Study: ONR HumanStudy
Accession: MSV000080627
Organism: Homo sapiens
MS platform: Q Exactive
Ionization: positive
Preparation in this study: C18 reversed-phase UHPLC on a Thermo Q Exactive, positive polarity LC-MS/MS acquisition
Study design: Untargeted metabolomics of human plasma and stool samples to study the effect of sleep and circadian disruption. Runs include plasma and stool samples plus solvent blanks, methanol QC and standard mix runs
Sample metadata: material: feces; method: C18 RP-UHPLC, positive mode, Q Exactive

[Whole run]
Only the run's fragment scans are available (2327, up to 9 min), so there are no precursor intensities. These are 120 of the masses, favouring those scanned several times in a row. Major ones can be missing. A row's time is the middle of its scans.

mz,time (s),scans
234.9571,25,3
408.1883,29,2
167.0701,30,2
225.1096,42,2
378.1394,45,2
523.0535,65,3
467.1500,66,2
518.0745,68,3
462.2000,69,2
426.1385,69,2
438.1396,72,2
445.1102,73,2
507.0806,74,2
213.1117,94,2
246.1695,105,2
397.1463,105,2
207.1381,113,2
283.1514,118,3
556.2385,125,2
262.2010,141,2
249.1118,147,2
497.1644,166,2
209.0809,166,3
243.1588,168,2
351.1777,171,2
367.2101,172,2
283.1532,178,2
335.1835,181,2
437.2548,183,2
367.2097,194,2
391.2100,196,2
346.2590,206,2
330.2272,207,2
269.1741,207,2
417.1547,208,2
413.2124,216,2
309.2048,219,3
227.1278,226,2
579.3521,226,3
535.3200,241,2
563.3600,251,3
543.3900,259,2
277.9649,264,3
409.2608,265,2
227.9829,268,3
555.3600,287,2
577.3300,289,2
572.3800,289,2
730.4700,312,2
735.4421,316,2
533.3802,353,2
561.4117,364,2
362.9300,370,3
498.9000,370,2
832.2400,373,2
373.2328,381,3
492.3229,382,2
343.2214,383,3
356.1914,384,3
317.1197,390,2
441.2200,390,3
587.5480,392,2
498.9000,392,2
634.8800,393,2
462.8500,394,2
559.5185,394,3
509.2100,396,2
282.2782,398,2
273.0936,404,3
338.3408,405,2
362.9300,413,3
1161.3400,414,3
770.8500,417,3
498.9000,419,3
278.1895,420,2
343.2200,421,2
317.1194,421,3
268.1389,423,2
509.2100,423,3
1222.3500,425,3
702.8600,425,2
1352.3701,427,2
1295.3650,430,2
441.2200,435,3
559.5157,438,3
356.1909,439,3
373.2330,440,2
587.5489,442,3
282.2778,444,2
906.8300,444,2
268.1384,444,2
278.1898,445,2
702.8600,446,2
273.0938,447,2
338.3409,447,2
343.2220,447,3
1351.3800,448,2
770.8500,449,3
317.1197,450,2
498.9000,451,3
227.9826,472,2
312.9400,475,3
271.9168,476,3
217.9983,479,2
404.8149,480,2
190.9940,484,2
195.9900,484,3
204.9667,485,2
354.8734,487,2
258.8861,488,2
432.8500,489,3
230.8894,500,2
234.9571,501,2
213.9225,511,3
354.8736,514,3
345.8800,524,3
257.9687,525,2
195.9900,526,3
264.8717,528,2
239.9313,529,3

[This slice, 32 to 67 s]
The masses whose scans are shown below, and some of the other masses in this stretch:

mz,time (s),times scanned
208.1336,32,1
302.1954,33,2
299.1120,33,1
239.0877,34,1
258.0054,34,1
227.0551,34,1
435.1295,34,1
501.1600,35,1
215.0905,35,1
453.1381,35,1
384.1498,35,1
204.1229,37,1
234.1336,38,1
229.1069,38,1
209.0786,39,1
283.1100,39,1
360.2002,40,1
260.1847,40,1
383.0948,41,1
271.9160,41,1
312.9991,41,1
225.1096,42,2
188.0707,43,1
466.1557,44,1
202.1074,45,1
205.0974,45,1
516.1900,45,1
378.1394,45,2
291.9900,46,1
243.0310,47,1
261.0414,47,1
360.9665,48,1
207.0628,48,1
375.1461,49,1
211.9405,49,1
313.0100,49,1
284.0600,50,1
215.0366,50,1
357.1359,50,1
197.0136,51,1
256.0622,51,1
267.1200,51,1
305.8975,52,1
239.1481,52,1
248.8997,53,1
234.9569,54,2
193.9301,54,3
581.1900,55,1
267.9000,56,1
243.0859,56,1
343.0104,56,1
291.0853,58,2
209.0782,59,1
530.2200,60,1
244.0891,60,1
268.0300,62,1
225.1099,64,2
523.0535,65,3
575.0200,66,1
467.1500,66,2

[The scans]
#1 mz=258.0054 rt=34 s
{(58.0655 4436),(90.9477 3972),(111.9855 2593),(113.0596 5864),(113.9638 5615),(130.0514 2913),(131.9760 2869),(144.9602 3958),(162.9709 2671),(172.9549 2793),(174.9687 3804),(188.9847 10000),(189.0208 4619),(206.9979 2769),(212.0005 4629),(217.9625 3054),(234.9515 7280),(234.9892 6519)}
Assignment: Mass differences fit CH2O2 to 212.0005.

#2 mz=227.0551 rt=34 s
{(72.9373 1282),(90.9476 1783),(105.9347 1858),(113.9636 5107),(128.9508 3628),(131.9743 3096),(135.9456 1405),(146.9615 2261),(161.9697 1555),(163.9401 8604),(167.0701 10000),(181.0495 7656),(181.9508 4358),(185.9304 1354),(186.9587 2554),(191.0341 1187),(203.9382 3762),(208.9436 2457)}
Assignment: Ion formula probably C10H11O6+. Some main peaks are unassigned, so the spectrum may be mixed.

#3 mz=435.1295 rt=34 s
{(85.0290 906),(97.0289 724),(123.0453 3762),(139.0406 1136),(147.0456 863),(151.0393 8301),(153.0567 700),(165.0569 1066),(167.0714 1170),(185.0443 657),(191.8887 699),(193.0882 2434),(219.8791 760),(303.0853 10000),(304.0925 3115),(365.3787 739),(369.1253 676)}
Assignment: Likely formula C21H22O10 ([M+H]+, ion C21H23O10+). Confidence 0.82.
Annotated peaks:
- 303.0853 C16H15O6+
- 185.0443 C8H9O5+
- 167.0714 C9H11O3+
- 151.0393 C8H7O3+
- 123.0453 C7H7O2+
- 97.0289 C5H5O2+
- 85.0290 C4H5O2+
Ranked candidates for C21H22O10 [M+H]+:
- OCC1OC2(Cc3c(cc(O)c4c3OC(c3ccc(O)c(O)c3)C(O)C4)O2)C(O)C1O 0.10
- Oc1ccc(C2Oc3c(c(O)cc4c3CC3(OCC(O)C(O)C3O)O4)CC2O)cc1O 0.08
- something else 0.82

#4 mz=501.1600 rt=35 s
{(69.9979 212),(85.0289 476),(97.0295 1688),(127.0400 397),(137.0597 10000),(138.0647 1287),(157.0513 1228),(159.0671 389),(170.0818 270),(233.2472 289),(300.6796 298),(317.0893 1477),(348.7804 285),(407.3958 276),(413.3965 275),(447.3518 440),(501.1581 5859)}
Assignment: Likely formula C20H30O13 ([M+Na]+, ion C20H30NaO13+). Confidence 0.93.
Annotated peaks:
- 501.1581 C20H30NaO13+ precursor
- 317.0893 C13H17O9+
- 137.0597 C8H9O2+
- 97.0295 C5H5O2+
- 85.0289 C4H5O2+

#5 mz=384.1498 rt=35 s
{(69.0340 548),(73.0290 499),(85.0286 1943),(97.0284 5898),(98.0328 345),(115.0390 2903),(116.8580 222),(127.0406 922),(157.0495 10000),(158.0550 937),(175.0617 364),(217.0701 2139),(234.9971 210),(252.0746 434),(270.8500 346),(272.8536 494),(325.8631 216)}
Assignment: Likely formula C14H22O11 ([M+NH4]+, ion C14H26NO11+). Confidence 0.99.
Annotated peaks:
- 217.0701 C9H13O6+
- 157.0495 C7H9O4+
- 115.0390 C5H7O3+
- 97.0284 C5H5O2+
- 85.0286 C4H5O2+
- 73.0290 C3H5O2+
- 69.0340 C4H5O+

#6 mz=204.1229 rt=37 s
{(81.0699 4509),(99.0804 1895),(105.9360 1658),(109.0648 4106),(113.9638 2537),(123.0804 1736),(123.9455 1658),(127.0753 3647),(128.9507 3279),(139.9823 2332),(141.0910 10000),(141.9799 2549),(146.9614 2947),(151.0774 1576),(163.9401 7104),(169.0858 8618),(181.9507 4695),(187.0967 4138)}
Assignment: Likely formula C9H14O4 ([M+NH4]+, ion C9H18NO4+). Confidence 0.96.
Annotated peaks:
- 187.0967 C9H15O4+ (loss of NH3)
- 169.0858 C9H13O3+ (loss of H2O + NH3)
- 141.0910 C8H13O2+ (loss of CH5NO2)
- 127.0753 C7H11O2+ (loss of C2H7NO2)
- 109.0648 C7H9O+
- 99.0804 C6H11O+
- 81.0699 C6H9+
Ranked candidates for C9H14O4 [M+NH4]+:
- 1,1-Cyclopentanediacetic acid, O=C(O)CC1(CC(=O)O)CCCC1 0.25
- 3-(2,2-dimethyl-5-oxooxolan-3-yl)propanoic acid, CC1(C)OC(=O)CC1CCC(=O)O 0.04
- something else 0.71

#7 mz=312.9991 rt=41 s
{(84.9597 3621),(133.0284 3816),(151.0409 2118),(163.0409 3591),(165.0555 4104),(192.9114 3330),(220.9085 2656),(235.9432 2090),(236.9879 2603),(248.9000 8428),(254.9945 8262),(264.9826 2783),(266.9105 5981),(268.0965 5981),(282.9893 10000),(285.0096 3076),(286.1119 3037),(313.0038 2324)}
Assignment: Mass differences fit CH2O to 282.9893.

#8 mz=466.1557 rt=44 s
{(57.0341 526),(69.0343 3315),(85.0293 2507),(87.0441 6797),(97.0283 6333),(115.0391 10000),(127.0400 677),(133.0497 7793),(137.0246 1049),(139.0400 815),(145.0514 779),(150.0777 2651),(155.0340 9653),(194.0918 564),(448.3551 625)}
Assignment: Likely formula C18H24O13 ([M+NH4]+, ion C18H28NO13+). Confidence 0.99.
Annotated peaks:
- 155.0340 C7H7O4+
- 139.0400 C7H7O3+
- 137.0246 C7H5O3+
- 133.0497 C5H9O4+
- 127.0400 C6H7O3+
- 115.0391 C5H7O3+
- 97.0283 C5H5O2+
- 87.0441 C4H7O2+
- 85.0293 C4H5O2+
- 69.0343 C4H5O+
- 57.0341 C3H5O+
Ranked candidates for C18H24O13 [M+NH4]+:
- O=C(OC1OC(COC2OCC(O)(CO)C2O)C(O)C(O)C1O)c1ccc(O)c(O)c1 0.13
- O=C(O)c1ccc(O)c(OC2OC(COC3OCC(O)(CO)C3O)C(O)C(O)C2O)c1 (in silico) 0.04
- O=C(O)c1ccc(OC2OC(COC3OCC(O)(CO)C3O)C(O)C(O)C2O)c(O)c1 (in silico) 0.04
- something else 0.79

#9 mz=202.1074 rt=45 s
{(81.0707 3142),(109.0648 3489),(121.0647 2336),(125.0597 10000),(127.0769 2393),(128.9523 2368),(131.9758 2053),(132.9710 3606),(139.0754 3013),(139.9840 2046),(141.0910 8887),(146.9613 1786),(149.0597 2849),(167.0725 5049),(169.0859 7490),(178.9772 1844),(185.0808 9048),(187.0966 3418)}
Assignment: Ion formula C9H16NO4+; adduct and structure open. Confidence 0.98.
Annotated peaks:
- 185.0808 C9H13O4+ (loss of NH3)
- 149.0597 C9H9O2+ (loss of 2 H2O + NH3)
- 141.0910 C8H13O2+ (loss of CH3NO2)
- 139.0754 C8H11O2+ (loss of CH5NO2)
- 125.0597 C7H9O2+ (loss of C2H7NO2)
- 121.0647 C8H9O+
- 109.0648 C7H9O+ (loss of C2H7NO3)
- 81.0707 C6H9+

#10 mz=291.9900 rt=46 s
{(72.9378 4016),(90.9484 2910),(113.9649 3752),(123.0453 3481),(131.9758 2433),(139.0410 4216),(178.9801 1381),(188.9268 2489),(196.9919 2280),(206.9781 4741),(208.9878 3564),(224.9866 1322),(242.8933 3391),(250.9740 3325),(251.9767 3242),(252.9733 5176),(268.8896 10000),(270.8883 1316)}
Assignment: Unassigned.

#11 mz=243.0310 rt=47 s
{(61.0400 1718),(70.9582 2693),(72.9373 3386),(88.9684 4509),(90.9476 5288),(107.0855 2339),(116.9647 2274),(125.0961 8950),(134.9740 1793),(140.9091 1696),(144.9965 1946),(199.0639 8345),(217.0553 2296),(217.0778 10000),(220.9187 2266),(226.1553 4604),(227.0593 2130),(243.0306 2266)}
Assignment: Probably not a sample metabolite as such: iron adduct ion, FeC7H13N3O3+. A better scan would help confirm this. Confidence 0.69.

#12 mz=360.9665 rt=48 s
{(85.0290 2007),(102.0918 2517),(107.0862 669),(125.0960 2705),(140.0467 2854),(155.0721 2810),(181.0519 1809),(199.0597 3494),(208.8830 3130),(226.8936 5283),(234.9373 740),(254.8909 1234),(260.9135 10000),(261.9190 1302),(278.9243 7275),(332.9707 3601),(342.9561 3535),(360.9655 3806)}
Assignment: Mass differences fit H2O to 342.9561, CO to 332.9707. By mass alone: 107.0862 C8H11+, 85.0290 C4H5O2+.

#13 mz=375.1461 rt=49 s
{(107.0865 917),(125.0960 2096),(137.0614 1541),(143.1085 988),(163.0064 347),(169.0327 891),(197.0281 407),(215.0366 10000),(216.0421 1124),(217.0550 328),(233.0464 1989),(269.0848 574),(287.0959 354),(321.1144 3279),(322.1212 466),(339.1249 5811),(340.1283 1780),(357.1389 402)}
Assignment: Ion formula probably C12H24N4NaO8+. This ion alone may not settle the call. Confidence 0.69.
Annotated peaks:
- 357.1389 C12H22N4NaO7+ (loss of H2O)
- 322.1212 C9H21N3NaO8+ (loss of C3H3N)
- 269.0848 C8H14N4NaO5+
- 215.0366 C4H8N4NaO5+
- 107.0865 C8H11+

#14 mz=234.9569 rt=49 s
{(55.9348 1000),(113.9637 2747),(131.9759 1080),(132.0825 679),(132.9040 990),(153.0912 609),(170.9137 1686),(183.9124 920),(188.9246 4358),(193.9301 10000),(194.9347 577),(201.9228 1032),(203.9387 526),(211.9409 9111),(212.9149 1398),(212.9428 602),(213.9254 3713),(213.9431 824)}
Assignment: Likely inorganic or metal-containing ion. Confidence 0.80.

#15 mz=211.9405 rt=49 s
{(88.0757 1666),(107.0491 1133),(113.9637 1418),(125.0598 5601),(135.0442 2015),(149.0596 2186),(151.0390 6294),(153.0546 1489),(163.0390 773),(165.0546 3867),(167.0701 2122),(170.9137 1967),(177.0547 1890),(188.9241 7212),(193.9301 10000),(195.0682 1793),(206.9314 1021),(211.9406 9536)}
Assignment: Mass differences fit H2O to 193.9301, H3PO4 to 113.9637.

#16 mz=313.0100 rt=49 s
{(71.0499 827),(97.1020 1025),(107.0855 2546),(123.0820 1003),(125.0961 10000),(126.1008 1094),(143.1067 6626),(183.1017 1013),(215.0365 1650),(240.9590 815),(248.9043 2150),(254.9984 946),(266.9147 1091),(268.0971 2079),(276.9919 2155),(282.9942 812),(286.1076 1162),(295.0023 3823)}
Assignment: By mass alone: 107.0855 C8H11+, 97.1020 C7H13+.

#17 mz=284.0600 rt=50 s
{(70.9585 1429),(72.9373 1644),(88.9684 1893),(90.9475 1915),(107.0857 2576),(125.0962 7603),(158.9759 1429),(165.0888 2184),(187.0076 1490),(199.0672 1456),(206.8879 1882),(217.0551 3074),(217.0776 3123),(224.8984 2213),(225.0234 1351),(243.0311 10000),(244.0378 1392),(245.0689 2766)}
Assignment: By mass alone: 107.0857 C8H11+.

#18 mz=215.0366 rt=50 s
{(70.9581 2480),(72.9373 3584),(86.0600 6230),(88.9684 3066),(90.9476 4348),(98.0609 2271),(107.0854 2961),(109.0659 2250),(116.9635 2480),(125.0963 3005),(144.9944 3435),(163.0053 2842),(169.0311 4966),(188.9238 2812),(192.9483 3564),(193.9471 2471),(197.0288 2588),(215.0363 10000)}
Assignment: Mass differences fit CH2O2 to 169.0311. By mass alone: 109.0659 C7H9O+.

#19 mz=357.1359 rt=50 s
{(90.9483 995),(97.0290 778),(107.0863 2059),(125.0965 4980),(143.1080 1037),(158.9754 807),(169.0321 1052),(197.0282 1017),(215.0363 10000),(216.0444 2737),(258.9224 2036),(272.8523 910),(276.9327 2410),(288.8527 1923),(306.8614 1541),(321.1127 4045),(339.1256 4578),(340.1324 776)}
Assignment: Mass differences fit H2O to 339.1256, 2 H2O to 321.1127. Ranked ion formulas (unconfirmed): C17H25O6S+, score 0.71. If right, neutral C17H24O6S, [M+H]+. If C17H25O6S+: assigned product ions: 339.1256 C17H23O5S+, 321.1127 C17H21O4S+, 215.0363 C9H11O4S+, 197.0282 C9H9O3S+, 169.0321 C8H9O2S+, 158.9754 C5H3O4S+, 143.1080 C8H15O2+, 107.0863 C8H11+, 97.0290 C5H5O2+.

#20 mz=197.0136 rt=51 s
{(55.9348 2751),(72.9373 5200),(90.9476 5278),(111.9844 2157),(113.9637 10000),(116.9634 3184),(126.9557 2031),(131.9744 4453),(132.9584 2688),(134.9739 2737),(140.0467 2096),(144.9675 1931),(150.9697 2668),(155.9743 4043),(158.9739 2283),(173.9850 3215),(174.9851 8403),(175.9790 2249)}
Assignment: Likely inorganic or metal-containing ion. Confidence 0.80.

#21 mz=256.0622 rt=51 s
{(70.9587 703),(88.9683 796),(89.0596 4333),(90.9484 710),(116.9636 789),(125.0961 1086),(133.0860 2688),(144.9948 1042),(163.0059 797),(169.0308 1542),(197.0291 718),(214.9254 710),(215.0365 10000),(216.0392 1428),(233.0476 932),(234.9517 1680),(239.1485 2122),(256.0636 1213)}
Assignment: Probably not a sample metabolite as such: iron adduct ion, FeC10H18NO3+. Confidence 0.64.

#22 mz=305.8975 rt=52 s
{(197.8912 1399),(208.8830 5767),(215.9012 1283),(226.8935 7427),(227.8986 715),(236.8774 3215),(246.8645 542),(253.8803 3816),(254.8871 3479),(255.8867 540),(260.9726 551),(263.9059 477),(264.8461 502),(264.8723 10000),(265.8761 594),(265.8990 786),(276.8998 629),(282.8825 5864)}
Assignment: Likely inorganic or metal-containing ion. Confidence 0.80.

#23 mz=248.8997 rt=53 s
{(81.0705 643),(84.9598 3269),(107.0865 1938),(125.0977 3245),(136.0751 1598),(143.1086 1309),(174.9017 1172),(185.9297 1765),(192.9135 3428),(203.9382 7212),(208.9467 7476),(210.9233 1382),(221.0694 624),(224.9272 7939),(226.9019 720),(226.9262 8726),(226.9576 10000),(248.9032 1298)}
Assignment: Likely inorganic or metal-containing ion. Confidence 0.80.

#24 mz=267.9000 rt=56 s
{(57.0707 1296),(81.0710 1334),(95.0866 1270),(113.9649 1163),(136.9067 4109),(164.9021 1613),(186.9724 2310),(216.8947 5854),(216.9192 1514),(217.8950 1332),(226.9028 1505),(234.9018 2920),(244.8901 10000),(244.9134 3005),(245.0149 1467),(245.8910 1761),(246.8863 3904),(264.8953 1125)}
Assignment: Likely inorganic or metal-containing ion. Confidence 0.80.

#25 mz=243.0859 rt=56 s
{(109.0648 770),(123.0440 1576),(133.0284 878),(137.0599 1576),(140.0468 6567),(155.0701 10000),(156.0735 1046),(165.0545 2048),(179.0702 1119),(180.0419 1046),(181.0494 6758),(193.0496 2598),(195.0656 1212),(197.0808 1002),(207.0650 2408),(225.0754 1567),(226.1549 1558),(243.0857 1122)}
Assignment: Likely formula C11H14O6 ([M+H]+, ion C11H15O6+). Confidence 0.96. Likely class: Organooxygen compounds.
Annotated peaks:
- 243.0857 C11H15O6+ precursor
- 225.0754 C11H13O5+ (loss of H2O)
- 207.0650 C11H11O4+ (loss of 2 H2O)
- 197.0808 C10H13O4+ (loss of CH2O2)
- 195.0656 C10H11O4+ (loss of CH4O2)
- 193.0496 C10H9O4+
- 181.0494 C9H9O4+ (loss of C2H6O2)
- 179.0702 C10H11O3+ (loss of CH2O2 + H2O)
- 165.0545 C9H9O3+ (loss of C2H6O3)
- 155.0701 C8H11O3+ (loss of C3H4O3)
- 137.0599 C8H9O2+
- 133.0284 C8H5O2+
- 123.0440 C7H7O2+
- 109.0648 C7H9O+
Ranked candidates for C11H14O6 [M+H]+:
- 2,3-dihydroxy-1-(4-hydroxy-3,5-dimethoxyphenyl)propan-1-one, COc1cc(C(=O)C(O)CO)cc(OC)c1O 0.48
- methyl 2-hydroxy-2-(4-hydroxy-3,5-dimethoxyphenyl)acetate, COC(=O)C(O)c1cc(OC)c(O)c(OC)c1 0.04
- something else 0.48

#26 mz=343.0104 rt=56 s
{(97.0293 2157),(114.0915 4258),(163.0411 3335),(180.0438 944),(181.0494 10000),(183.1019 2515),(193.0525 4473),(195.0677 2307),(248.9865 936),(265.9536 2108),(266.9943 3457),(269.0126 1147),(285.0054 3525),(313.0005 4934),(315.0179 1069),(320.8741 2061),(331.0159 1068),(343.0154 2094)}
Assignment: Mass differences fit CO to 315.0179, CH2O to 313.0005, C2H2O3 to 269.0126.

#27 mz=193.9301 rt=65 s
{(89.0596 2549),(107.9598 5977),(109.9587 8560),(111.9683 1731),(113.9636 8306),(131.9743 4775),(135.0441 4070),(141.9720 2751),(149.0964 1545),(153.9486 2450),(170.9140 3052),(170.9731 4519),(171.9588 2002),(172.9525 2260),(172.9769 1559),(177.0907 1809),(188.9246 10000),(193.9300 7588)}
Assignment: Likely inorganic or metal-containing ion. Confidence 0.80.

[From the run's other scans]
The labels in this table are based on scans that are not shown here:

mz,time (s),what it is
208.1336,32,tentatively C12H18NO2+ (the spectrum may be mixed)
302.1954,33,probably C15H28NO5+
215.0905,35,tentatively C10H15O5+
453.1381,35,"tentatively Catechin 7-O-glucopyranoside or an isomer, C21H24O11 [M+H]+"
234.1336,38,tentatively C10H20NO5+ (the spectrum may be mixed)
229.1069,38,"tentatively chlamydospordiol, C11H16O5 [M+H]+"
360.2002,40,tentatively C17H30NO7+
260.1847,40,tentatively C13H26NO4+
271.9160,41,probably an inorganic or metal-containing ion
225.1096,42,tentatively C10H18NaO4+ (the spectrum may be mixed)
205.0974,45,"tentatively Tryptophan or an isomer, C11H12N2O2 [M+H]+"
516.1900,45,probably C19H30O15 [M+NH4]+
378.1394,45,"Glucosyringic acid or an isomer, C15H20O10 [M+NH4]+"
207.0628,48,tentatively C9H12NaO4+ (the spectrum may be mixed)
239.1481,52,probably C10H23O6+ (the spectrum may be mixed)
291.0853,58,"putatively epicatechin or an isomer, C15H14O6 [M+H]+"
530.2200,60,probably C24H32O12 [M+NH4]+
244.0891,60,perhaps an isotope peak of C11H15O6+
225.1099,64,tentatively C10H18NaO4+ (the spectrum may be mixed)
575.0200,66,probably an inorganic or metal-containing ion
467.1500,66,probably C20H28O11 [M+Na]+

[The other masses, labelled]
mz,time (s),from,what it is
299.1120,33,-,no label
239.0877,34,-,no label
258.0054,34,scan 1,no label
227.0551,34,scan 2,tentatively C10H11O6+ (the spectrum may be mixed)
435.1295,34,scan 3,probably C21H22O10 [M+H]+
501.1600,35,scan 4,probably C20H30O13 [M+Na]+
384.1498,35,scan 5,probably C14H22O11 [M+NH4]+
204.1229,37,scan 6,probably C9H14O4 [M+NH4]+
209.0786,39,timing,probably [M+Na]+ of the molecule that gives 204.1229 (C9H14O4)
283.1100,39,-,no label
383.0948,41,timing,probably [M+Na]+ of the molecule that gives 378.1394 (Glucosyringic acid or an isomer)
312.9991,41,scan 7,no label
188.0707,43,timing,probably [M+H-NH3]+ of the molecule that gives 205.0974 (tentatively Tryptophan or an isomer)
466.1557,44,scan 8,probably C18H24O13 [M+NH4]+
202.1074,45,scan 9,C9H16NO4+
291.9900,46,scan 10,no label
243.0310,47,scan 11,probably an iron adduct ion
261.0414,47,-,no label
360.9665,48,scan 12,no label
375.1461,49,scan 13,tentatively C12H24N4NaO8+
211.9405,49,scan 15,no label
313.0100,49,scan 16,no label
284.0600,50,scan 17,no label
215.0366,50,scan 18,no label
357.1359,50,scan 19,no label
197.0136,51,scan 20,probably an inorganic or metal-containing ion
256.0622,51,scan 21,probably an iron adduct ion
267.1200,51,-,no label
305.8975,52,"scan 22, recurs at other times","probably an inorganic or metal-containing ion (perhaps background, or a peak's tail)"
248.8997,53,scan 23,probably an inorganic or metal-containing ion
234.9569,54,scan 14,probably an inorganic or metal-containing ion
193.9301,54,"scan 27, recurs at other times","probably an inorganic or metal-containing ion (perhaps background, or a peak's tail)"
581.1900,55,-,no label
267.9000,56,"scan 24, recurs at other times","probably an inorganic or metal-containing ion (perhaps background, or a peak's tail)"
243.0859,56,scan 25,probably C11H14O6 [M+H]+
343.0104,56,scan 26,no label
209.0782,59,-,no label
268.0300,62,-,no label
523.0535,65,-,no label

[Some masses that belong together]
- At 37 s, 2 masses probably come from one molecule, C9H14O4: 204.1229 [M+NH4]+ and 209.0786 [M+Na]+.
- At 45 s, 2 masses probably come from one molecule, tentatively Tryptophan or an isomer (C11H12N2O2): 205.0974 [M+H]+ and 188.0707 [M+H-NH3]+.
- At 45 s, 2 masses probably come from one molecule, Glucosyringic acid or an isomer (C15H20O10): 378.1394 [M+NH4]+ and 383.0948 [M+Na]+.